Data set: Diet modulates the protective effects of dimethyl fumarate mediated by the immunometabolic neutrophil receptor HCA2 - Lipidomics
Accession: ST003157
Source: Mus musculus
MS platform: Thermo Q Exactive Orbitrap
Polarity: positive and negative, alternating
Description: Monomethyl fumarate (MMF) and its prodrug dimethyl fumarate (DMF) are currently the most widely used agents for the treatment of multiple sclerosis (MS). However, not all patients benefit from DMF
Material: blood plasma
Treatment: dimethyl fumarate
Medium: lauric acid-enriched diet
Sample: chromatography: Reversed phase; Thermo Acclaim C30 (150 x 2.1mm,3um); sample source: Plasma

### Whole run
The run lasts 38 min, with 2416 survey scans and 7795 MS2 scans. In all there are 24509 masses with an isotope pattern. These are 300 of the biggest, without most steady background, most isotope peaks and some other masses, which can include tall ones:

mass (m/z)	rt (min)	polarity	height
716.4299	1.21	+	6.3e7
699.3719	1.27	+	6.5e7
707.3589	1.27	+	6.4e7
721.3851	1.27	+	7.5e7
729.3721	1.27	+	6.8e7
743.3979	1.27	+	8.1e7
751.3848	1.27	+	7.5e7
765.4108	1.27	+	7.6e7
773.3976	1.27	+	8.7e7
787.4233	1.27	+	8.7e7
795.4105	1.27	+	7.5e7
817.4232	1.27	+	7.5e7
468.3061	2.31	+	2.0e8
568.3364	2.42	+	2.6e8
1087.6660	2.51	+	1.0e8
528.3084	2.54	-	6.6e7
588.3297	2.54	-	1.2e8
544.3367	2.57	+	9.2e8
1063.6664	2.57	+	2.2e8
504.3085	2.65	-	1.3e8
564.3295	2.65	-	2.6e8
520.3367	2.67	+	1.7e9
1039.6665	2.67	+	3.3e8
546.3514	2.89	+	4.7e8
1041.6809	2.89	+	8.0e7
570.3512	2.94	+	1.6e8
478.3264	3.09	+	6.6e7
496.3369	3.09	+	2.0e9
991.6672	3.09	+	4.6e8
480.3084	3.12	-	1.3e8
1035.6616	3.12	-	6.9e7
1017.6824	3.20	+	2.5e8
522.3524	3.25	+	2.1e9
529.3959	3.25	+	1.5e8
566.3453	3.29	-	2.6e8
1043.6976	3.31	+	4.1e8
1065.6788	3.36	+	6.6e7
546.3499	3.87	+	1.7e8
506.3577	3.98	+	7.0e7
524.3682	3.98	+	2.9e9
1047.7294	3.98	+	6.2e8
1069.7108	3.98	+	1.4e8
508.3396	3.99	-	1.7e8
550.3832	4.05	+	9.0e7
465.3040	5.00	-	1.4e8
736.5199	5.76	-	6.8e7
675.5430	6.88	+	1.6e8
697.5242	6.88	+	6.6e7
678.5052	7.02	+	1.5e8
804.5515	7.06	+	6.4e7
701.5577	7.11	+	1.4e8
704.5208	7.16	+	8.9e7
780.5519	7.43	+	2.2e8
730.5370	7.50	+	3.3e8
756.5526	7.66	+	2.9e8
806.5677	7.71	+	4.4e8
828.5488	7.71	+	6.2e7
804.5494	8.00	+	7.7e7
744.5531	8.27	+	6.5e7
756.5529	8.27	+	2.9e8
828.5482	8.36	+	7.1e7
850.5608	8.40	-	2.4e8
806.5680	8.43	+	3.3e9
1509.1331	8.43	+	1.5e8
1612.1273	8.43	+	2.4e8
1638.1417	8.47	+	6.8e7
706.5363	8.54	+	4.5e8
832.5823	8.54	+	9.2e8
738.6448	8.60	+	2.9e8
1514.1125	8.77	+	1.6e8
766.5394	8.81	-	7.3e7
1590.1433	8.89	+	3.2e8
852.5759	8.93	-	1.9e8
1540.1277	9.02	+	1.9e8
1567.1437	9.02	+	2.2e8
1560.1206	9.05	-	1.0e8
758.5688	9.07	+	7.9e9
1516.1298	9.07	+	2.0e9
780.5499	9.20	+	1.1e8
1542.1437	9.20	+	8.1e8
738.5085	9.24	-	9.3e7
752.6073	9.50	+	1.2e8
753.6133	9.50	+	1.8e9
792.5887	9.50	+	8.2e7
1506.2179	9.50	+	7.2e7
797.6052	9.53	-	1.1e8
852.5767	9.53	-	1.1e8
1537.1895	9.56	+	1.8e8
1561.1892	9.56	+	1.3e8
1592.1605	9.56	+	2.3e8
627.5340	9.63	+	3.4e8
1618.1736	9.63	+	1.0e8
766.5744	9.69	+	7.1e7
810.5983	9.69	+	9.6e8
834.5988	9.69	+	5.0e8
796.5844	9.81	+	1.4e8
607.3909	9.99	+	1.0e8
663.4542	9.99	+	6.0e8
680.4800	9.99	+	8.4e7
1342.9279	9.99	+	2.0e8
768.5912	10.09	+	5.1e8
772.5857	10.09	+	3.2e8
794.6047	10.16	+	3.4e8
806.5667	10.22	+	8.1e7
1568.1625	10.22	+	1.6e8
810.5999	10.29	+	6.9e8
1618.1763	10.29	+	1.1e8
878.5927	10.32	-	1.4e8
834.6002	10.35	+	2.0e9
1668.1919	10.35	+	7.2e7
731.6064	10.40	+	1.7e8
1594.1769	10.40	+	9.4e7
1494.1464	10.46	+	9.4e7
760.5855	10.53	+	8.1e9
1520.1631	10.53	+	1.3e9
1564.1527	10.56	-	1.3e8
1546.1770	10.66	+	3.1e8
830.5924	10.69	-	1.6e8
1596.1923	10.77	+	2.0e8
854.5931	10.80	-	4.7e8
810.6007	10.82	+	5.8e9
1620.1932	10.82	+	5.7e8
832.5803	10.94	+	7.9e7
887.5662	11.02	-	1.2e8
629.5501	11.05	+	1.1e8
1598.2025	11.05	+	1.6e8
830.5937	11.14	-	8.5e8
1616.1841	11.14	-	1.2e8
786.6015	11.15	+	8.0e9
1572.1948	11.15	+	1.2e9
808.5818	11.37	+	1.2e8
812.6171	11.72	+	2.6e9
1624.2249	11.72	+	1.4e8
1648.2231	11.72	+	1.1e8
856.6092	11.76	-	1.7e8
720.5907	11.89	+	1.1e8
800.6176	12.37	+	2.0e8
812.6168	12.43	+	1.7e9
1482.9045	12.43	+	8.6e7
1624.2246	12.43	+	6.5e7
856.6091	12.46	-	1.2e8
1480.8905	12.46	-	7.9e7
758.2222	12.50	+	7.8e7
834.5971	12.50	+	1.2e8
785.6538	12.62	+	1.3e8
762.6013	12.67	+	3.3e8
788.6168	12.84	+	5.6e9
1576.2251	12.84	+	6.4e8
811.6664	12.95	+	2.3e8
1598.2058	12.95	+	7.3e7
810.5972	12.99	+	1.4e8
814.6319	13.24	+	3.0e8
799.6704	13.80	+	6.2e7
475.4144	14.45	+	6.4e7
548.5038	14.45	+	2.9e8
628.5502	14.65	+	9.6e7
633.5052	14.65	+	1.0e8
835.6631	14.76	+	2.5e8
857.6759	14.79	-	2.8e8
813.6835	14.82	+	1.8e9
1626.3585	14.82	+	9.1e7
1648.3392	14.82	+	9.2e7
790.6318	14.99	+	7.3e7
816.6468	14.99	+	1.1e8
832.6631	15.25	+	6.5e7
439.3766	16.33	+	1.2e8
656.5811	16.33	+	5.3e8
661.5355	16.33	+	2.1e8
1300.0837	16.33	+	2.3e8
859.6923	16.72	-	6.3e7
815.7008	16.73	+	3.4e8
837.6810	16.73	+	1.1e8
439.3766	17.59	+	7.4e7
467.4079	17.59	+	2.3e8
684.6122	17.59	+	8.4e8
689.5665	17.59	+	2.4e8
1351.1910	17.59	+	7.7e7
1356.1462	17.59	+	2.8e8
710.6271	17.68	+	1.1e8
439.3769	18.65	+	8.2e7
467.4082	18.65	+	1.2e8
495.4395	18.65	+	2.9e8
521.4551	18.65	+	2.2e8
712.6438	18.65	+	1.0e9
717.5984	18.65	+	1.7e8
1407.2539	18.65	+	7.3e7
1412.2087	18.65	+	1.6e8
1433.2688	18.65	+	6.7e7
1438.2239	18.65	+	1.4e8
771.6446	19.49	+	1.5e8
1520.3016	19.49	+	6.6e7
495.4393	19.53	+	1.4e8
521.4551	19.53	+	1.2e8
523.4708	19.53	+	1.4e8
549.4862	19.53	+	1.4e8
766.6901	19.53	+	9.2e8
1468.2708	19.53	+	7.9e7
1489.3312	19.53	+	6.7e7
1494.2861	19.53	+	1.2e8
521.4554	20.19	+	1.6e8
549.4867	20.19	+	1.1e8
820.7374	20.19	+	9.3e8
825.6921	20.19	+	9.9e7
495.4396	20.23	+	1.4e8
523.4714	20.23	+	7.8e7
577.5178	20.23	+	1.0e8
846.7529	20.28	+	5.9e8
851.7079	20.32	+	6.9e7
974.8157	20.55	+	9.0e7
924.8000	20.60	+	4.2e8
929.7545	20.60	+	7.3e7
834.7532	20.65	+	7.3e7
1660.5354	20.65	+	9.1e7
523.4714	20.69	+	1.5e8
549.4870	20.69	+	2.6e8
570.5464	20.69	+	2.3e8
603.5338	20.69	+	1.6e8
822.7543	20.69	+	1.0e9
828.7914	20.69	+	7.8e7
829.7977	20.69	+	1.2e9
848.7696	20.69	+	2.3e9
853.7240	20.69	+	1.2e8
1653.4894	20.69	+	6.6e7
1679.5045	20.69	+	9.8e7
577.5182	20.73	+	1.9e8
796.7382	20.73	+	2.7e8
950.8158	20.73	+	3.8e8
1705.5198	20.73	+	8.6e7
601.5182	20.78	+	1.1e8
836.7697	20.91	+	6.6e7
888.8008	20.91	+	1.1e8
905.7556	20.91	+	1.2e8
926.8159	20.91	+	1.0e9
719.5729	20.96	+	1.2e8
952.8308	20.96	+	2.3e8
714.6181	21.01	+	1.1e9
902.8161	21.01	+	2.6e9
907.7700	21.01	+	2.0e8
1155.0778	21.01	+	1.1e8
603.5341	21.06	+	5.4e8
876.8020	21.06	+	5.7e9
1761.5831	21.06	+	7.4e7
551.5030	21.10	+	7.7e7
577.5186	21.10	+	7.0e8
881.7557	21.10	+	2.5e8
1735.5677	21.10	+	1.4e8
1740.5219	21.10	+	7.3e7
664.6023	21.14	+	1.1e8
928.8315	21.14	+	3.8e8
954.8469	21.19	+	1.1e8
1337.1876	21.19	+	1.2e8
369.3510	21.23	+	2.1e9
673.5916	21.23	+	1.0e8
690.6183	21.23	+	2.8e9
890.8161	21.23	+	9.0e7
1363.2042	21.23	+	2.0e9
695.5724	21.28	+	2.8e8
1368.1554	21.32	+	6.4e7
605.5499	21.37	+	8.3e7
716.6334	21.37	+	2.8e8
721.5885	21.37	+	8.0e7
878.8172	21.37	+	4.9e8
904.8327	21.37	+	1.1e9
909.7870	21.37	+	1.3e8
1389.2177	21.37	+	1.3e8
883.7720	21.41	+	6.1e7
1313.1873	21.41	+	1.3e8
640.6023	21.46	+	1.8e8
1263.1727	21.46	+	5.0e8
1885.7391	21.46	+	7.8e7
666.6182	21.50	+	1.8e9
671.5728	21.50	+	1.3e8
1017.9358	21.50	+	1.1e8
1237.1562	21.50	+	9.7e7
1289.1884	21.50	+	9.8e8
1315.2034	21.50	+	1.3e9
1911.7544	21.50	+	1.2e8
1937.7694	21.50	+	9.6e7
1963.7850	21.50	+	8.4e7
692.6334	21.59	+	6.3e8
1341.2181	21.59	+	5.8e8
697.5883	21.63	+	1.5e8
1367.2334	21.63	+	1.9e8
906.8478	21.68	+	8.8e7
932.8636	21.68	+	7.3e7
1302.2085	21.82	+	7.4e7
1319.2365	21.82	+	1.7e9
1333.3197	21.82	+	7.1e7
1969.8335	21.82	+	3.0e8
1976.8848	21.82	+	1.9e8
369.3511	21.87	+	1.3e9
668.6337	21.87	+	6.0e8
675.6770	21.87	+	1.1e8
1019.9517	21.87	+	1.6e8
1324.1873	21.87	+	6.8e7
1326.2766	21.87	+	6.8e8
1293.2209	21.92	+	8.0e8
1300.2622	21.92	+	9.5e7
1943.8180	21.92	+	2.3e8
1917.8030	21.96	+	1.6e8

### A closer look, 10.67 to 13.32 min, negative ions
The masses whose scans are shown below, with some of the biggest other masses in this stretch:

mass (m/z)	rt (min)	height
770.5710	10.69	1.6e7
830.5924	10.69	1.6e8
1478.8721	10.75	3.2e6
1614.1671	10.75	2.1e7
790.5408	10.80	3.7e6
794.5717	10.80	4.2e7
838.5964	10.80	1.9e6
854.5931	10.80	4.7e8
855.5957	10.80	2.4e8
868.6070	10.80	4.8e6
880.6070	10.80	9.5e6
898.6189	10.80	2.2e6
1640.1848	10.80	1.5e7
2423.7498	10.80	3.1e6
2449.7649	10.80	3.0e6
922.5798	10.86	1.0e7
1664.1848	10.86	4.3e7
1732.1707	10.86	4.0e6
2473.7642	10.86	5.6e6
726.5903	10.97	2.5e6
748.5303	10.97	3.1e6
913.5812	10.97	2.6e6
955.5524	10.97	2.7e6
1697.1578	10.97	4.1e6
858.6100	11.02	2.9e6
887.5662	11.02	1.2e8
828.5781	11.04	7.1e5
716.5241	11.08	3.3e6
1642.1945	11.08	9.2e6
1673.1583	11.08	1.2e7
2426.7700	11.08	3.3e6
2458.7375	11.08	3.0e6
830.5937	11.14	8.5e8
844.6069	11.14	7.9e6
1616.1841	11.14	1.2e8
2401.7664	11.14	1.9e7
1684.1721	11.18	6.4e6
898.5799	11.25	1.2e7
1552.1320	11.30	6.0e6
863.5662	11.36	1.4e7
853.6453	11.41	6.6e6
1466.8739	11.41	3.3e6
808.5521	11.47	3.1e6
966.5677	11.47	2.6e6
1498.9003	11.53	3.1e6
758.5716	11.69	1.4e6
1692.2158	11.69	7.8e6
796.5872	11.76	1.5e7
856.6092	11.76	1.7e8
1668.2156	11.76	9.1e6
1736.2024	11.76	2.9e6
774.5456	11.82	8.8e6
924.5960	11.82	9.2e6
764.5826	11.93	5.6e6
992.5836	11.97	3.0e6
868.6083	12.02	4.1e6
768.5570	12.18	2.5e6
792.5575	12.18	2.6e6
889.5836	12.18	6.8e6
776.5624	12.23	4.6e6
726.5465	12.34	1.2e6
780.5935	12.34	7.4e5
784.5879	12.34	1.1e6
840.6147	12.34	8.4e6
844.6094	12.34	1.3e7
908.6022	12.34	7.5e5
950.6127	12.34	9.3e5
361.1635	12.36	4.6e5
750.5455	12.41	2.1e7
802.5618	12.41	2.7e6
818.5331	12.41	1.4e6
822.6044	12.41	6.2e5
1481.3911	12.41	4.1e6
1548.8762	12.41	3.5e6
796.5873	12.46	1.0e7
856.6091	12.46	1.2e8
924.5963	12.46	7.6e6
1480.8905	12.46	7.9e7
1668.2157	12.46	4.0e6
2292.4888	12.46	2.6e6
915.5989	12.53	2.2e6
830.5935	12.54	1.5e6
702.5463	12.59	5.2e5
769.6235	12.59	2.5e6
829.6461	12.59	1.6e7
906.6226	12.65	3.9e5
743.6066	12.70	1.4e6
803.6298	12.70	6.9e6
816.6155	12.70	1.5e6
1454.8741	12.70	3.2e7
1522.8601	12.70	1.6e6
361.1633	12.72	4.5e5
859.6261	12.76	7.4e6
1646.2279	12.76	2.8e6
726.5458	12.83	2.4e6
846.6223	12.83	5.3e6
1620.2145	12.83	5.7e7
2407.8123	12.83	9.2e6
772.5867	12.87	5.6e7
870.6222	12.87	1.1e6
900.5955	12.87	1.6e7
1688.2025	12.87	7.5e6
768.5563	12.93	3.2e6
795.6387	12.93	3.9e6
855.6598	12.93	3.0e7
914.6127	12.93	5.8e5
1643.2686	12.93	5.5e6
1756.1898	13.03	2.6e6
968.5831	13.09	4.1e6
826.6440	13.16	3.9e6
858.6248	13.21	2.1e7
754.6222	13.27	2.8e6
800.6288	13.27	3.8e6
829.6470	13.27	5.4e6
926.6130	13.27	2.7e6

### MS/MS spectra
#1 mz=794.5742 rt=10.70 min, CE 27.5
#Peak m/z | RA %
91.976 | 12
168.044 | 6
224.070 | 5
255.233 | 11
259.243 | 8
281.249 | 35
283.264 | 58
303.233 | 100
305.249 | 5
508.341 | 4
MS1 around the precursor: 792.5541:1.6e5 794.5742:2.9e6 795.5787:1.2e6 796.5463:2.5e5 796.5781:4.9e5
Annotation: C45H81NO8P-; most likely C45H82NO8P as [M-H]-. No structure assigned. Likely class: Glycerophospholipids.
Fragment ions:
508.341 C25H51NO7P-
305.249 C20H33O2-
303.233 C20H31O2-
283.264 C18H35O2-
281.249 C18H33O2-
259.243 C19H31-
255.233 C16H31O2-
224.070 C7H15NO5P-
168.044 C4H11NO4P-

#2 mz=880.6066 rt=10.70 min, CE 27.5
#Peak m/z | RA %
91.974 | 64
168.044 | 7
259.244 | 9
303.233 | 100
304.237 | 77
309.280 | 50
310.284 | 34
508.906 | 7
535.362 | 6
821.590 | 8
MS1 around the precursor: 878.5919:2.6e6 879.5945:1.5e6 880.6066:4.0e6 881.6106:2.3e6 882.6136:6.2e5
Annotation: Composition C49H87NO10P-; not identified further. Likely class: Glycerophospholipids.
Fragment ions:
309.280 C20H37O2-
303.233 C20H31O2-
259.244 C19H31-
168.044 C4H11NO4P-

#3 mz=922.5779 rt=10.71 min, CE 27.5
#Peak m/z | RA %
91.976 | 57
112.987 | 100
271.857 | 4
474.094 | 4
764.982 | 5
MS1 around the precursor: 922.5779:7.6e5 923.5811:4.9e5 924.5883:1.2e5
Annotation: Best ion formula, uncertain: C50H85NO12P-. This scan alone may not settle the call.
Fragment ions:
112.987 C4HO4-

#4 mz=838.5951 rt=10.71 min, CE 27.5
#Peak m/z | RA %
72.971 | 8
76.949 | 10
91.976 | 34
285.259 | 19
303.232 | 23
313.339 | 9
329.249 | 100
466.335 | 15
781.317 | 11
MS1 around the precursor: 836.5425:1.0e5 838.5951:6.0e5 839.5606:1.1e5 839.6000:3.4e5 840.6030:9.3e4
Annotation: A weak lead: PC O-38:5, C46H84NO7P, [M+HCOO]-.
Fragment ions:
466.335 C23H49NO6P-
329.249 C22H33O2-
303.232 C20H31O2-
285.259 C21H33-

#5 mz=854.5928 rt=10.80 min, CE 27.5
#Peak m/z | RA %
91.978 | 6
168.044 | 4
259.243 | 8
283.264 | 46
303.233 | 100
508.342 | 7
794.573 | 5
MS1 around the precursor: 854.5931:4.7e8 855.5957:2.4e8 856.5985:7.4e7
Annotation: Fragments are those of a phosphatidylcholine. Mass fits PC 18:0_20:4, C46H84NO8P, as [M+HCOO]-. Double-bond positions are not determined.
Fragment ions:
794.573 C45H81NO8P- loss of C2H4O2
508.342 C25H51NO7P-
303.233 C20H31O2-
283.264 C18H35O2-
259.243 C19H31-
168.044 C4H11NO4P-

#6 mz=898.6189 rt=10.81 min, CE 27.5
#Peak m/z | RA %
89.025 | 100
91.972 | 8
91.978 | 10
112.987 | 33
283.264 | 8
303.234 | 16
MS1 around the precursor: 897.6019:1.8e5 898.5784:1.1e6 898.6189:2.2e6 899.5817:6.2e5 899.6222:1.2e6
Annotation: Best ion formula, uncertain: C49H89NO11P-. Another ion of the same compound would help confirm this.
Fragment ions:
303.234 C20H31O2-
283.264 C18H35O2-
112.987 C4HO4-
89.025 C3H5O3-

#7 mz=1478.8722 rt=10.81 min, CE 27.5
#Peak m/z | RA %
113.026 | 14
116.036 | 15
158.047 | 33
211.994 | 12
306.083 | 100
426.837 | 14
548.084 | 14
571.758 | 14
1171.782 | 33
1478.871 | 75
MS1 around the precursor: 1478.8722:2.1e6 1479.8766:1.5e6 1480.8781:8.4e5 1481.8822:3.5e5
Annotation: Fragments with one fitting formula: 116.036 C4H6NO3-, 113.026 C5H5O3-.

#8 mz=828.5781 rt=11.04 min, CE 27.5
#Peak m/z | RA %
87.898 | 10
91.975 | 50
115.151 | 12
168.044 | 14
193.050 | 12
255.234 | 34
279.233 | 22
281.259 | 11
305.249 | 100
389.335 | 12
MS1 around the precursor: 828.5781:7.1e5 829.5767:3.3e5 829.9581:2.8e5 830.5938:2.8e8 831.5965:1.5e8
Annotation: C45H83NO10P-; most likely C44H82NO8P as [M+HCOO]-. No structure assigned.
Fragment ions:
305.249 C20H33O2-
279.233 C18H31O2-
255.234 C16H31O2-
193.050 C10H9O4-
168.044 C4H11NO4P-

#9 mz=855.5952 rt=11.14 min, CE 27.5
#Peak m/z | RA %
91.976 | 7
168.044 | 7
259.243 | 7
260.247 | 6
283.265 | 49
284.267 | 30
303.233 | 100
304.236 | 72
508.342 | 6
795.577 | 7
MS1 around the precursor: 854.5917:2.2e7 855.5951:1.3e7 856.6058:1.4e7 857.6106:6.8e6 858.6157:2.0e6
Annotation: Likely the lipid PC 38:4 (C46H84NO8P, [M+HCOO]-). The selected precursor is its M+1 isotope peak.

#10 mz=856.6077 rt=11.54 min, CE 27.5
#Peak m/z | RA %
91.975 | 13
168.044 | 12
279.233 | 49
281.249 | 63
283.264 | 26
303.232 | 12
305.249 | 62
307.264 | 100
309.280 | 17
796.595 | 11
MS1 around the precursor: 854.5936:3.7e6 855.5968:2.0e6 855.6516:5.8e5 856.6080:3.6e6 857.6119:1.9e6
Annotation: Fragments are those of a phosphatidylcholine. Mass fits PC 38:3, C46H86NO8P, as [M+HCOO]-.
Fragment ions:
309.280 C20H37O2-
307.264 C20H35O2-
305.249 C20H33O2-
303.232 C20H31O2-
283.264 C18H35O2-
281.249 C18H33O2-
279.233 C18H31O2-
168.044 C4H11NO4P-

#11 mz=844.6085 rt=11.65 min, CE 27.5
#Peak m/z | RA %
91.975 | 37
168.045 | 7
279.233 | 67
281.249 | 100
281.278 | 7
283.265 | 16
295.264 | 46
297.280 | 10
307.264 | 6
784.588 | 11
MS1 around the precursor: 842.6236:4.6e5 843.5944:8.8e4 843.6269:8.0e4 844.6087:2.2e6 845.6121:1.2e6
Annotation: PC 18:1_19:1, C45H86NO8P, [M+HCOO]-; phosphatidylcholine by its class-specific fragments.
Fragment ions:
784.588 C44H83NO8P- loss of C2H4O2
307.264 C20H35O2-
297.280 C19H37O2-
295.264 C19H35O2-
283.265 C18H35O2-
281.249 C18H33O2-
279.233 C18H31O2-

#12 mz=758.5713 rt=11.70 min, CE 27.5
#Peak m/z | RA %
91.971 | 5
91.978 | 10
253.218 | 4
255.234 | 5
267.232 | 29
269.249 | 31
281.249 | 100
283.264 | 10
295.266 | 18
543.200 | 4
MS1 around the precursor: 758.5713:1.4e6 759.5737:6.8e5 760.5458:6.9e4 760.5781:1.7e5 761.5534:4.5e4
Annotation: C42H81NO8P-; most likely C42H82NO8P as [M-H]-. No structure assigned. Likely class: Glycerophospholipids.
Fragment ions:
295.266 C19H35O2-
283.264 C18H35O2-
281.249 C18H33O2-
269.249 C17H33O2-
267.232 C17H31O2-
255.234 C16H31O2-
253.218 C16H29O2-

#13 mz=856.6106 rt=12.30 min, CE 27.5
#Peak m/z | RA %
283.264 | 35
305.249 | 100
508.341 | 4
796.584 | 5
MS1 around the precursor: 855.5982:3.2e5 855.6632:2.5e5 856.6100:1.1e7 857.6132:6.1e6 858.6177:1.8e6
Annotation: The fragments point to phosphatidylcholine: PC 18:0_20:3, C46H86NO8P, [M+HCOO]-.
Fragment ions:
796.584 C45H83NO8P- loss of C2H4O2
508.341 C25H51NO7P-
305.249 C20H33O2-
283.264 C18H35O2-

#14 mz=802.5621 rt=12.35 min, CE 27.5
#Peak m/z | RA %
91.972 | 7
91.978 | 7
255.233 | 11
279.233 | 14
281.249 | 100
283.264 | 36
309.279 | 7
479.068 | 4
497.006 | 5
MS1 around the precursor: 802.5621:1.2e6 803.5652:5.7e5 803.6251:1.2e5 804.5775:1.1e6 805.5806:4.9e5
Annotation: C43H81NO10P-; most likely C42H80NO8P as [M+HCOO]-. No structure assigned. Likely class: Glycerophospholipids.
Fragment ions:
309.279 C20H37O2-
283.264 C18H35O2-
281.249 C18H33O2-
279.233 C18H31O2-
255.233 C16H31O2-

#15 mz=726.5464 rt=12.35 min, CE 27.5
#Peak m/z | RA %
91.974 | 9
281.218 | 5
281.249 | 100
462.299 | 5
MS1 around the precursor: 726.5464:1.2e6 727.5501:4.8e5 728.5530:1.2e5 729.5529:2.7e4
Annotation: Lipid PE O-36:3 (C41H78NO7P, [M-H]-); chains and positions are not fixed.
Fragment ions:
462.299 C23H45NO6P-
281.249 C18H33O2-

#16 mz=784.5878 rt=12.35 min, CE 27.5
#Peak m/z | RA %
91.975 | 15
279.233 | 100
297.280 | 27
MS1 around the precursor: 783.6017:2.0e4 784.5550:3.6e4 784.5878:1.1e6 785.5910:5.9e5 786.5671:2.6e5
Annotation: This mass peaks at the same time as that of scan 11, whose fragments include this mass, so it may be a piece formed before the scan. From this scan alone: C44H83NO8P-; most likely C44H84NO8P as [M-H]-. No structure assigned.
Fragment ions:
297.280 C19H37O2-
279.233 C18H31O2-

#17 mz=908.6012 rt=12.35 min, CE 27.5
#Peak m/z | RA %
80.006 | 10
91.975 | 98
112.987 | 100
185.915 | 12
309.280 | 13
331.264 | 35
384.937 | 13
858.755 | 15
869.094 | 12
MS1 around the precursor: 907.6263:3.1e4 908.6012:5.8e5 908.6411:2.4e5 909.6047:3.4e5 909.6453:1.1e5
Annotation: Best ion formula, uncertain: C50H87NO11P-. This scan alone may not settle the call.
Fragment ions:
331.264 C22H35O2-
309.280 C20H37O2-
112.987 C4HO4-

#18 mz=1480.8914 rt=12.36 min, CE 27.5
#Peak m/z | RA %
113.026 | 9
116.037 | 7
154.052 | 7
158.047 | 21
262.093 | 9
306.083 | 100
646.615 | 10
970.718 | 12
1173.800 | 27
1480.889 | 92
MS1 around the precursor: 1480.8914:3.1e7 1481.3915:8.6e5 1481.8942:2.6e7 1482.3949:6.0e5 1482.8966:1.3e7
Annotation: Best ion formula, uncertain: C73H130N3O27-.
Fragment ions:
1480.889 C73H130N3O27- precursor
306.083 C11H16NO9-
262.093 C10H16NO7-
158.047 C6H8NO4-
154.052 C7H8NO3-
116.037 C4H6NO3-
113.026 C5H5O3-

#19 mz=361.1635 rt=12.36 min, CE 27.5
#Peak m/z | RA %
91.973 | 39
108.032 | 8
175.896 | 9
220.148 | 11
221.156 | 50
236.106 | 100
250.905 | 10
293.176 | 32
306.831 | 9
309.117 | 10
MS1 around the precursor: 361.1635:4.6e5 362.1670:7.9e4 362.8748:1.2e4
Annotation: C18H26NaO6-; most likely C17H26O4 as [M-H+HCOONa]-. No structure assigned. Another ion of the same compound would help confirm this.
Fragment ions:
221.156 C14H21O2-

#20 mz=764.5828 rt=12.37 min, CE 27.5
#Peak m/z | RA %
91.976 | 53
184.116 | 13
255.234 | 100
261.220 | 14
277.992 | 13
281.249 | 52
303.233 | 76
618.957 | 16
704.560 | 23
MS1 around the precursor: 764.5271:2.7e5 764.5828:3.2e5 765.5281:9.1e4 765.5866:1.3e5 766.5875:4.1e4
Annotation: Composition C41H83NO9P-; not identified further. Likely class: Glycerophospholipids. This scan alone may not settle the call.
Fragment ions:
704.560 C39H79NO7P- loss of C2H4O2
303.233 C20H31O2-
281.249 C18H33O2-
255.234 C16H31O2-

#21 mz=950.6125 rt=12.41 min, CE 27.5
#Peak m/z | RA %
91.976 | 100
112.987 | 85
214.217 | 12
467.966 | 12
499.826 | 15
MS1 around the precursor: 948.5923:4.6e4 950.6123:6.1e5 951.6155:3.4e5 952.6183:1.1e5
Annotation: A weak lead: PS 44:6, C50H86NO10P, [M+CH3COO]-.
Fragment ions:
214.217 C13H28NO-

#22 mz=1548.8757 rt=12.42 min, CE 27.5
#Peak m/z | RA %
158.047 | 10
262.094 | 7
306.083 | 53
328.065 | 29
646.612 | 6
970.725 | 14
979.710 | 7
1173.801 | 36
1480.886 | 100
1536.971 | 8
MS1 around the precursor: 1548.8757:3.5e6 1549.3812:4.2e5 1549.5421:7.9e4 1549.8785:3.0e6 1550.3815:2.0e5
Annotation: C74H131N3NaO29-; most likely C73H131N3O27 as [M-H+HCOONa]-. No structure assigned. Another ion of the same compound would help confirm this.
Fragment ions:
158.047 C6H8NO4-

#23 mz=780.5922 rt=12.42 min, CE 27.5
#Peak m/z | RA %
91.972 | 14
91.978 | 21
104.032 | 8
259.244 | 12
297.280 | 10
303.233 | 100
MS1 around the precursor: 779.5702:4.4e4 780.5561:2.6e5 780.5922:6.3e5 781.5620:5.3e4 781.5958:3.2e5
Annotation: C45H83NO7P-; most likely C45H84NO7P as [M-H]-. No structure assigned.
Fragment ions:
303.233 C20H31O2-
297.280 C19H37O2-
259.244 C19H31-

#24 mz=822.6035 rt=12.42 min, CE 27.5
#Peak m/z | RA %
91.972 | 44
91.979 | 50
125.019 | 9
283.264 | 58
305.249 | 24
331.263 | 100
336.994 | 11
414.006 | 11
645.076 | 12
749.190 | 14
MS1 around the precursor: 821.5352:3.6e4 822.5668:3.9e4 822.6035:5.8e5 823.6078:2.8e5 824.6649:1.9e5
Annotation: Likely the lipid PE 42:4 (C47H86NO8P, [M-H]-).
Fragment ions:
331.263 C22H35O2-
305.249 C20H33O2-
283.264 C18H35O2-

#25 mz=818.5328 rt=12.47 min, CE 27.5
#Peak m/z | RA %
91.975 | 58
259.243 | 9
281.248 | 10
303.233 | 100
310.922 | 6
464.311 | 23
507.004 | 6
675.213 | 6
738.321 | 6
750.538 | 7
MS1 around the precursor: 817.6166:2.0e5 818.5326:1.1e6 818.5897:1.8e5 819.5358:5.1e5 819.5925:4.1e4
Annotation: Lipid PE O-38:5 (C43H78NO7P, [M-H+HCOONa]-); chains and positions are not fixed. Another ion of the same compound would help confirm this.

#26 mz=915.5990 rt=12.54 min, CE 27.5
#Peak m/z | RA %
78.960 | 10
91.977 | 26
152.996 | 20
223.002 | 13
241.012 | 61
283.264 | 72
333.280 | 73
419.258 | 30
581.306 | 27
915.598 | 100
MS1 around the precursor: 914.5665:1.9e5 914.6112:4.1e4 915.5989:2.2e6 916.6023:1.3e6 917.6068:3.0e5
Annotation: Fragments are those of a phosphatidylinositol. Mass fits PI 18:0_22:3, C49H89O13P, as [M-H]-.
Fragment ions:
915.598 C49H88O13P- precursor
333.280 C22H37O2-
283.264 C18H35O2-
241.012 C6H10O8P-
223.002 C6H8O7P-
152.996 C3H6O5P-
78.960 O3P-

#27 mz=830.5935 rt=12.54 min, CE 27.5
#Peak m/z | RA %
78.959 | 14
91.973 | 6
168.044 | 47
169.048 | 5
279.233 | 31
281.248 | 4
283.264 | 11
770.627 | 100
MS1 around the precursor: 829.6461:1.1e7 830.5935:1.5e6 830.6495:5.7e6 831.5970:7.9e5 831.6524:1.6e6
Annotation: Composition C45H85NO10P-; not identified further. Likely class: Glycerophospholipids. The spectrum may be mixed.
Fragment ions:
283.264 C18H35O2-
281.248 C18H33O2-
279.233 C18H31O2-
168.044 C4H11NO4P-
78.959 O3P-

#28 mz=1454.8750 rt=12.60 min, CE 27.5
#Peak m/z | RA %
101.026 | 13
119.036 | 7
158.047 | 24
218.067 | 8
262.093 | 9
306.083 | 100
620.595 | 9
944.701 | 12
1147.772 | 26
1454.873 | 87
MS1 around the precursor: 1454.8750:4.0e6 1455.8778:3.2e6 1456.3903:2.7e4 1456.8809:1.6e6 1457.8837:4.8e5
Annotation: Tentatively CCCCCCCCCCCCCC=CC(O)C(COC1OC(CO)C(OC2OC(CO)C(OC3OC(CO)C(O)C(O)C3NC(C)=O)C(OC3(C(=O)O)CC(O)C(NC(=O)CO)C(C(O)C(O)CO)O3)C2O)C(O)C1O)NC(=O)CCCCCCCCCCCCCCCCCCCCC or a related isomer (C71H129N3O27, [M-H]-). Likely class: Sphingolipids.
Fragment ions:
1454.873 C71H128N3O27- precursor
306.083 C11H16NO9-
262.093 C10H16NO7-
218.067 C8H12NO6-
158.047 C6H8NO4-
119.036 C4H7O4-
101.026 C4H5O3-
Chance of each structure for C71H129N3O27 [M-H]-:
CCCCCCCCCCCCCC=CC(O)C(COC1OC(CO)C(OC2OC(CO)C(OC3OC(CO)C(O)C(O)C3NC(C)=O)C(OC3(C(=O)O)CC(O)C(NC(=O)CO)C(C(O)C(O)CO)O3)C2O)C(O)C1O)NC(=O)CCCCCCCCCCCCCCCCCCCCC: 0.16
none of these: 0.84

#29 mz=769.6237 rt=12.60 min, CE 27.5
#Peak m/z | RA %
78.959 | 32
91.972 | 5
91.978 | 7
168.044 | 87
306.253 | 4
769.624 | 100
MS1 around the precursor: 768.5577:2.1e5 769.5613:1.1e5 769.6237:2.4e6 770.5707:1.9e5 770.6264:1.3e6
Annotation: A weak lead: SM 39:2;O2, C44H87N2O6P, [M-H]-.
Fragment ions:
769.624 C44H86N2O6P- precursor
168.044 C4H11NO4P-
78.959 O3P-

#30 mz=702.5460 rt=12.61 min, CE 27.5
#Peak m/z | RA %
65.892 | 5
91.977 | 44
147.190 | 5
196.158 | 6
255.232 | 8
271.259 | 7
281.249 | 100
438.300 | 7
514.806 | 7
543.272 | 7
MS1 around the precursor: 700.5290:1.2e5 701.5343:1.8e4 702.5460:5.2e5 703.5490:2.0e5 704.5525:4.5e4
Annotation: C39H77NO7P-; most likely C39H78NO7P as [M-H]-. No structure assigned. Likely class: Glycerophospholipids.
Fragment ions:
438.300 C21H45NO6P-
281.249 C18H33O2-
255.232 C16H31O2-

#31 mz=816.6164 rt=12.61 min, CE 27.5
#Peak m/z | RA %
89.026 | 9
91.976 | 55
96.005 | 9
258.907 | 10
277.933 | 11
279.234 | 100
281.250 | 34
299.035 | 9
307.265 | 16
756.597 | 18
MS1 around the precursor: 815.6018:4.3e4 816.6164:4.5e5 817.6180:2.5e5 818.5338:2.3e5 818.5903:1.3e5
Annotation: C45H87NO9P-; most likely C44H86NO7P as [M+HCOO]-. No structure assigned. Likely class: Glycerophospholipids. This scan alone may not settle the call.
Fragment ions:
756.597 C43H83NO7P- loss of C2H4O2
307.265 C20H35O2-
281.250 C18H33O2-
279.234 C18H31O2-
89.026 C3H5O3-

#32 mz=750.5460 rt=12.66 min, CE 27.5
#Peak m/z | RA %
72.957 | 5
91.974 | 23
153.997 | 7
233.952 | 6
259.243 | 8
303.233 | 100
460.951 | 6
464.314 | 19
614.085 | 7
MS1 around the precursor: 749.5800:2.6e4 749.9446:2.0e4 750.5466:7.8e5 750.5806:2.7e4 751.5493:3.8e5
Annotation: Comes out with scan 25, and together they fit one molecule, C43H78NO7P, as [M-H+HCOONa]- there and [M-H]- here. So this ion is probably C43H77NO7P-.
Fragment ions:
464.314 C23H47NO6P-
303.233 C20H31O2-
259.243 C19H31-

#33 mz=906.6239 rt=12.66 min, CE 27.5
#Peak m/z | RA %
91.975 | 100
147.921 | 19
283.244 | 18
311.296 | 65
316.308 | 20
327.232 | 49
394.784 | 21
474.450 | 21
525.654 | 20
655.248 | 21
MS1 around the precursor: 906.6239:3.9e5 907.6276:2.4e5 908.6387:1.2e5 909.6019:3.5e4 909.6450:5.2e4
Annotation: A weak lead: PC 42:6, C50H88NO8P, [M+HCOO]-.
Fragment ions:
311.296 C20H39O2-
283.244 C21H31-

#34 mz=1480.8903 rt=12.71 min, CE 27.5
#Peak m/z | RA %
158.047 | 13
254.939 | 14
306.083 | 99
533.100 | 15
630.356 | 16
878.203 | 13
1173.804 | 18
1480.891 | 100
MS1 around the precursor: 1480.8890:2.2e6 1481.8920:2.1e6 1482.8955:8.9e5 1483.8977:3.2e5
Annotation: This mass peaks at the same time as that of scan 22, and together they fit one molecule, C73H131N3O27, as [M-H+HCOONa]- there and [M-H]- here. The ion is then C73H130N3O27-.
Fragment ions:
1480.891 C73H130N3O27- precursor
306.083 C11H16NO9-
158.047 C6H8NO4-
Chance of each structure for C73H131N3O27 [M-H]-:
CCCCCCCCC=CCCCCCCCCCCCCCC(=O)NC(COC1OC(CO)C(OC2OC(CO)C(OC3OC(CO)C(O)C(O)C3NC(C)=O)C(OC3(C(=O)O)CC(O)C(NC(=O)CO)C(C(O)C(O)CO)O3)C2O)C(O)C1O)C(O)C=CCCCCCCCCCCCCC: 0.34
none of these: 0.66

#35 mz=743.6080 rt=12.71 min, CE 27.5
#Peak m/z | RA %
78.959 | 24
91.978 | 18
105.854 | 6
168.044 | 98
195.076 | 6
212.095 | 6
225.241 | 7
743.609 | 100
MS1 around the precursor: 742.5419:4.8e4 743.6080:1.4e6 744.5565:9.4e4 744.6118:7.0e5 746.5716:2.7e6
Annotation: A weak lead: SM 37:1;O2, C42H85N2O6P, [M-H]-.
Fragment ions:
743.609 C42H84N2O6P- precursor
168.044 C4H11NO4P-
78.959 O3P-

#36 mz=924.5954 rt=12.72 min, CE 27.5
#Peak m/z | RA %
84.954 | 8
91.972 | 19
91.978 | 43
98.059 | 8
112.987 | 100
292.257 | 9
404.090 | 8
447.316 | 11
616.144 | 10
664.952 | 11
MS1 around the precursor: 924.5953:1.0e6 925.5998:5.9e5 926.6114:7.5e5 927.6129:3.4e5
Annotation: This mass peaks at the same time as that of scan 13, and together they fit one molecule, C46H86NO8P, as [M+HCOO]- there and [M+HCOO+HCOONa]- here. That would make the ion C48H88NNaO12P-.
Fragment ions:
98.059 C3H9NNaO-

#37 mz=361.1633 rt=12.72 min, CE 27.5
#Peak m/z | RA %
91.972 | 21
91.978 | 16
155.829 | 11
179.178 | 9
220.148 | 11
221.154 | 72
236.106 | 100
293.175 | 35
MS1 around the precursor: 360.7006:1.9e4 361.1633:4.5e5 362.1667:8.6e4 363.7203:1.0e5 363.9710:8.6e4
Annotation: C18H26NaO6-; most likely C17H26O4 as [M-H+HCOONa]-. No structure assigned. Another ion of the same compound would help confirm this.

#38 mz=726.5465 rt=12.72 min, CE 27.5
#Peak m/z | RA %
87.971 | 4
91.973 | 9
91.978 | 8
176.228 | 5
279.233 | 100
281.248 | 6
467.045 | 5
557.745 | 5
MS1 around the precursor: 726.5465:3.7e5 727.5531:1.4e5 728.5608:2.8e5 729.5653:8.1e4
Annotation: Composition C41H77NO7P-; not identified further. Likely class: Glycerophospholipids. This scan alone may not settle the call.
Fragment ions:
281.248 C18H33O2-
279.233 C18H31O2-

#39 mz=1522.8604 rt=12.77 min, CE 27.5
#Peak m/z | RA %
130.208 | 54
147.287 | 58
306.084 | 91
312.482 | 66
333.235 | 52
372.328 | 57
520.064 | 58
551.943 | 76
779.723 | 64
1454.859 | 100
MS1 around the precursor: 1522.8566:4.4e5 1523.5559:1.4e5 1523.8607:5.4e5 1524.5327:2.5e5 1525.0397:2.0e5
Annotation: Comes out with scan 28, and the two masses fit one molecule, C71H129N3O27, as [M-H]- there and [M-H+HCOONa]- here. So this ion is probably C72H129N3NaO29-.

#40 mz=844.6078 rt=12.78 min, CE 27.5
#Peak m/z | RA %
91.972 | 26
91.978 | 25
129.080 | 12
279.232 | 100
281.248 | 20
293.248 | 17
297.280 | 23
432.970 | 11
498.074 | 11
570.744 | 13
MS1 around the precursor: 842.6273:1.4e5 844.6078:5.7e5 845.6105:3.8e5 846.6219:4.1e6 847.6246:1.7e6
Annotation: Composition C46H87NO10P-; not identified further. Likely class: Glycerophospholipids. This scan alone may not settle the call.
Fragment ions:
297.280 C19H37O2-
293.248 C19H33O2-
281.248 C18H33O2-
279.232 C18H31O2-

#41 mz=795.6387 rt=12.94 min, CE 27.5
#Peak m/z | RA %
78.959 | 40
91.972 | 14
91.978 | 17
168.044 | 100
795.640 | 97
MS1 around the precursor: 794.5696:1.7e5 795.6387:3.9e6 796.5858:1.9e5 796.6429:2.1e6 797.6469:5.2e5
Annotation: Likely the lipid SM 41:3;O2 (C46H89N2O6P, [M-H]-).
Fragment ions:
795.640 C46H88N2O6P- precursor
168.044 C4H11NO4P-
78.959 O3P-

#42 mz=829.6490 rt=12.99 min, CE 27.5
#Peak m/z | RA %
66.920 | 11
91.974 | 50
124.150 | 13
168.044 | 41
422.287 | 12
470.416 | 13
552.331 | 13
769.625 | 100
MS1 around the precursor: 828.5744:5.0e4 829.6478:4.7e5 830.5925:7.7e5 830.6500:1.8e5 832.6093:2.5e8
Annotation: Likely the lipid SM 40:2;O2 (C45H89N2O6P, [M+HCOO]-). This scan alone may not settle the call.
Fragment ions:
769.625 C44H86N2O6P- loss of C2H4O2
168.044 C4H11NO4P-

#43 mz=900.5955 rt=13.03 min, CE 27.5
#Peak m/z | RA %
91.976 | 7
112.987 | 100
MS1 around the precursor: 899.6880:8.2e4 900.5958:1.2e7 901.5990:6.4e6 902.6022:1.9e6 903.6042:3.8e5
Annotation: Best ion formula, uncertain: C48H87NO12P-. Another ion of the same compound would help confirm this.
Fragment ions:
112.987 C4HO4-

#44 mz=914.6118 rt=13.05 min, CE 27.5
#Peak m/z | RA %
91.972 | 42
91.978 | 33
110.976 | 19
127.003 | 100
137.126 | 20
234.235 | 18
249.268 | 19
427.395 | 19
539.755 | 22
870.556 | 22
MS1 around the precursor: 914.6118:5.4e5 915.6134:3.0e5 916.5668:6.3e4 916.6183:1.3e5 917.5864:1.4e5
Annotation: Best ion formula, uncertain: C47H90NNaO12P-. Another ion of the same compound would help confirm this.
Fragment ions:
870.556 C44H82NNaO12P- loss of C3H8

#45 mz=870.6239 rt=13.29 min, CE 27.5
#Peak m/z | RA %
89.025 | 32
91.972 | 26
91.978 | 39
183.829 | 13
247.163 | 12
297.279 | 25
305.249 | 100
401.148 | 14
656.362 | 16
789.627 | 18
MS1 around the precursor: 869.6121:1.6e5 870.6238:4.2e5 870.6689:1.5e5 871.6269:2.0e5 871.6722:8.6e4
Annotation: Composition C48H89NO10P-; not identified further. Likely class: Glycerophospholipids.
Fragment ions:
305.249 C20H33O2-
297.279 C19H37O2-
89.025 C3H5O3-

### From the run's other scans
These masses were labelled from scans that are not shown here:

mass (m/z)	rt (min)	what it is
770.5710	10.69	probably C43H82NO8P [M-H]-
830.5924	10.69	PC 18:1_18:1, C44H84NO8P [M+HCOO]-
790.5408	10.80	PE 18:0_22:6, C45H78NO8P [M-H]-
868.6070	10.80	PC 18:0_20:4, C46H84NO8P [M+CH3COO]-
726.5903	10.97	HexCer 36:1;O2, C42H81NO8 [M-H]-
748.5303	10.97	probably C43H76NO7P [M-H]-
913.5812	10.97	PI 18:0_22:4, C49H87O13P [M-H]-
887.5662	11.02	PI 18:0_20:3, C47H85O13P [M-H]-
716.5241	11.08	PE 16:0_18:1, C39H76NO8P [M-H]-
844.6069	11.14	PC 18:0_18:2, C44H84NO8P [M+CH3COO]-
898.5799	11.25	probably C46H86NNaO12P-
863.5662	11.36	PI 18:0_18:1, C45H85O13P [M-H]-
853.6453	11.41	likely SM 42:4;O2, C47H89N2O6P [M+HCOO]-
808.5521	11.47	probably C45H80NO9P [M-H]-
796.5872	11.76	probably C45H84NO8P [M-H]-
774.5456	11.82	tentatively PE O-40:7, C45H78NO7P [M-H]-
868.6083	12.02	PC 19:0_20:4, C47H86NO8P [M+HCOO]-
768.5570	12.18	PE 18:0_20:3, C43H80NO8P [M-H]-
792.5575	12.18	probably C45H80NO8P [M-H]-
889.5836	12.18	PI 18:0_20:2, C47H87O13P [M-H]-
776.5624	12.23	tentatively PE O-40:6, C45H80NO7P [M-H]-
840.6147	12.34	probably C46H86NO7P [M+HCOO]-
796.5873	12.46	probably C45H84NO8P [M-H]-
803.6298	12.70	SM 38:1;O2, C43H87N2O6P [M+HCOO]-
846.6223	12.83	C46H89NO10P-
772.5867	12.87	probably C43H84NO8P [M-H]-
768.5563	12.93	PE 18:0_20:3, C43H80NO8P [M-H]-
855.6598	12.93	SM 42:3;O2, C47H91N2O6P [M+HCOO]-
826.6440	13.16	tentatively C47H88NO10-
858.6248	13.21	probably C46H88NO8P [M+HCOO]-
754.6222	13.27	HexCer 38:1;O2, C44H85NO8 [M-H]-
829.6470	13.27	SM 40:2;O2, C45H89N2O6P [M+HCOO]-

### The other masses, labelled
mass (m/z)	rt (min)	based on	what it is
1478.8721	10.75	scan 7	unlabelled
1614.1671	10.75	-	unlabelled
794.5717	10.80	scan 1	probably C45H82NO8P [M-H]-
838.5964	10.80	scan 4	tentatively PC O-38:5, C46H84NO7P [M+HCOO]-
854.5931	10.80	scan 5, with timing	probably [M+HCOO]- of the molecule that gives 868.6070 (PC 18:0_20:4)
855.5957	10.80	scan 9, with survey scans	probably an isotope peak of 854.5931
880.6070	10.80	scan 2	C49H87NO10P-
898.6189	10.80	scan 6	tentatively C49H89NO11P-
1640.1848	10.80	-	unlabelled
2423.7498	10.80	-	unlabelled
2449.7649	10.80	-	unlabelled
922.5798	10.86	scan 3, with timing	tentatively C50H85NO12P-, though it may just be [M+HCOO+HCOONa]- of the molecule that gives 854.5931 (PC 18:0_20:4)
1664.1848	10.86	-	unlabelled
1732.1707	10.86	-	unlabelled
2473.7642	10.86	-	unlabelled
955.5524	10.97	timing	probably [M-H+HCOONa]- of the molecule that gives 887.5662 (PI 18:0_20:3)
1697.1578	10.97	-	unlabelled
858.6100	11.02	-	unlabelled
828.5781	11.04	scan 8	probably C44H82NO8P [M+HCOO]-
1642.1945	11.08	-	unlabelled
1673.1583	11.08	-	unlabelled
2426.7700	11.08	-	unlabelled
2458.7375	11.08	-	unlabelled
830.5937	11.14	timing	probably [M+HCOO]- of the molecule that gives 844.6069 (PC 18:0_18:2)
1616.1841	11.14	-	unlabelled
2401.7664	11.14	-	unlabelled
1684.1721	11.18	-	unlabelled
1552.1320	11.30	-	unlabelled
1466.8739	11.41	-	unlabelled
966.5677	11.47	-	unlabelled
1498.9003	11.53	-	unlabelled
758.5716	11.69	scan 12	probably C42H82NO8P [M-H]-
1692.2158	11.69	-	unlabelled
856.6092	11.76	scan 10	PC 38:3, C46H86NO8P [M+HCOO]-
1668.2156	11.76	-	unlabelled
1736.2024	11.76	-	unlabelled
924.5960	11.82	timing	probably [M+HCOO+HCOONa]- of the molecule that gives 856.6092 (PC 38:3)
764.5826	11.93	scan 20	probably C41H83NO9P-
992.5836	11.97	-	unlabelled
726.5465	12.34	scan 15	PE O-36:3, C41H78NO7P [M-H]-
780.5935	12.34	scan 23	probably C45H84NO7P [M-H]-
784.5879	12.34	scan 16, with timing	C44H83NO8P-, probably an in-source fragment of the molecule that gives 844.6094 (PC 18:1_19:1)
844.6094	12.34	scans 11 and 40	PC 18:1_19:1, C45H86NO8P [M+HCOO]-
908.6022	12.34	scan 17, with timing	tentatively C50H87NO11P-, though it may just be [M+HCOO+HCOONa]- of the molecule that gives 840.6147 (C46H86NO7P)
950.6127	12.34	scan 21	tentatively PS 44:6, C50H86NO10P [M+CH3COO]-
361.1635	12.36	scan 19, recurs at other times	probably C17H26O4 [M-H+HCOONa]- (perhaps background, or a peak's tail)
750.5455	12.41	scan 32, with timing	probably [M-H]- of the molecule that gives 818.5331 (likely PE O-38:5)
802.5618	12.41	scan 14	probably C42H80NO8P [M+HCOO]-
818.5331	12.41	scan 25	likely PE O-38:5, C43H78NO7P [M-H+HCOONa]-
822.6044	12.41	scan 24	likely PE 42:4, C47H86NO8P [M-H]-
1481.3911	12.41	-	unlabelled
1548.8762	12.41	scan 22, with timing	probably [M-H+HCOONa]- of the molecule that gives 1480.8905 (C73H131N3O27)
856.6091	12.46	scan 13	PC 18:0_20:3, C46H86NO8P [M+HCOO]-
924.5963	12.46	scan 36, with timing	probably [M+HCOO+HCOONa]- of the molecule that gives 856.6091 (PC 18:0_20:3)
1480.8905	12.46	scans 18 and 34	probably C73H131N3O27 [M-H]-
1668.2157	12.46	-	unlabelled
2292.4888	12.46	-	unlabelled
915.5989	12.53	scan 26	PI 18:0_22:3, C49H89O13P [M-H]-
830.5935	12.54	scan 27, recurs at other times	C45H85NO10P- (the spectrum may be mixed) (perhaps background, or a peak's tail)
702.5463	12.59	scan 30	probably C39H78NO7P [M-H]-
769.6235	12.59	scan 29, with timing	tentatively SM 39:2;O2, C44H87N2O6P [M-H]-, though it may just be an in-source fragment of the molecule that gives 829.6461 (likely SM 40:2;O2)
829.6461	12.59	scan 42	likely SM 40:2;O2, C45H89N2O6P [M+HCOO]-
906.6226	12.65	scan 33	tentatively PC 42:6, C50H88NO8P [M+HCOO]-
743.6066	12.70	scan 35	tentatively SM 37:1;O2, C42H85N2O6P [M-H]-
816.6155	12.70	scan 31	probably C44H86NO7P [M+HCOO]-
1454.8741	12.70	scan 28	tentatively CCCCCCCCCCCCCC=CC(O)C(COC1OC(CO)C(OC2OC(CO)C(OC3OC(CO)C(O)C(O)C3NC(C)=O)C(OC3(C(=O)O)CC(O)C(NC(=O)CO)C(C(O)C(O)CO)O3)C2O)C(O)C1O)NC(=O)CCCCCCCCCCCCCCCCCCCCC or an isomer, C71H129N3O27 [M-H]-
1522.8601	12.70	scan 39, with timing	probably [M-H+HCOONa]- of the molecule that gives 1454.8741 (C71H129N3O27)
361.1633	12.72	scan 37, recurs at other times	probably C17H26O4 [M-H+HCOONa]- (perhaps background, or a peak's tail)
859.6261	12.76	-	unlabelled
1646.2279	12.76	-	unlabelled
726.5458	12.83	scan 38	probably C41H77NO7P-
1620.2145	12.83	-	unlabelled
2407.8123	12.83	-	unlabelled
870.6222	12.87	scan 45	C48H89NO10P-
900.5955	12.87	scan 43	tentatively C48H87NO12P-
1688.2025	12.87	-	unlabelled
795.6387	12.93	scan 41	likely SM 41:3;O2, C46H89N2O6P [M-H]-
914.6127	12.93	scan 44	tentatively C47H90NNaO12P-
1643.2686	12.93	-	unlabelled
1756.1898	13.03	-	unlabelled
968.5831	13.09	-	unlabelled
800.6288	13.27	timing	probably [M+HCOO]- of the molecule that gives 754.6222 (HexCer 38:1;O2)
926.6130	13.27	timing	probably [M+HCOO+HCOONa]- of the molecule that gives 858.6248 (C46H88NO8P)

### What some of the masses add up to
- At 10.80 min, 2 masses probably come from one molecule, PC 18:0_20:4 (C46H84NO8P): 868.6070 [M+CH3COO]- and 854.5931 [M+HCOO]-.
- At 11.02 min, 2 masses probably come from one molecule, PI 18:0_20:3 (C47H85O13P): 887.5662 [M-H]- and 955.5524 [M-H+HCOONa]-.
- At 11.14 min, 2 masses probably come from one molecule, PC 18:0_18:2 (C44H84NO8P): 844.6069 [M+CH3COO]- and 830.5937 [M+HCOO]-.
- At 11.76 min, 2 masses probably come from one molecule, PC 38:3 (C46H86NO8P): 856.6092 [M+HCOO]- and 924.5960 [M+HCOO+HCOONa]-.
- At 12.34 min, 2 masses probably come from one molecule, PC 18:1_19:1 (C45H86NO8P): 844.6094 [M+HCOO]- and 784.5879 fragment.
- At 12.41 min, 2 masses probably come from one molecule, likely PE O-38:5 (C43H78NO7P): 818.5331 [M-H+HCOONa]- and 750.5455 [M-H]-.
- At 12.46 min, 2 masses probably come from one molecule, PC 18:0_20:3 (C46H86NO8P): 856.6091 [M+HCOO]- and 924.5963 [M+HCOO+HCOONa]-.
- At 12.46 min, 2 masses probably come from one molecule, C73H131N3O27: 1480.8905 [M-H]- and 1548.8762 [M-H+HCOONa]-.
- At 12.70 min, 2 masses probably come from one molecule, tentatively CCCCCCCCCCCCCC=CC(O)C(COC1OC(CO)C(OC2OC(CO)C(OC3OC(CO)C(O)C(O)C3NC(C)=O)C(OC3(C(=O)O)CC(O)C(NC(=O)CO)C(C(O)C(O)CO)O3)C2O)C(O)C1O)NC(=O)CCCCCCCCCCCCCCCCCCCCC or an isomer (C71H129N3O27): 1454.8741 [M-H]- and 1522.8601 [M-H+HCOONa]-.
- At 13.21 min, 2 masses probably come from one molecule, C46H88NO8P: 858.6248 [M+HCOO]- and 926.6130 [M+HCOO+HCOONa]-.
- At 13.27 min, 2 masses probably come from one molecule, HexCer 38:1;O2 (C44H85NO8): 754.6222 [M-H]- and 800.6288 [M+HCOO]-.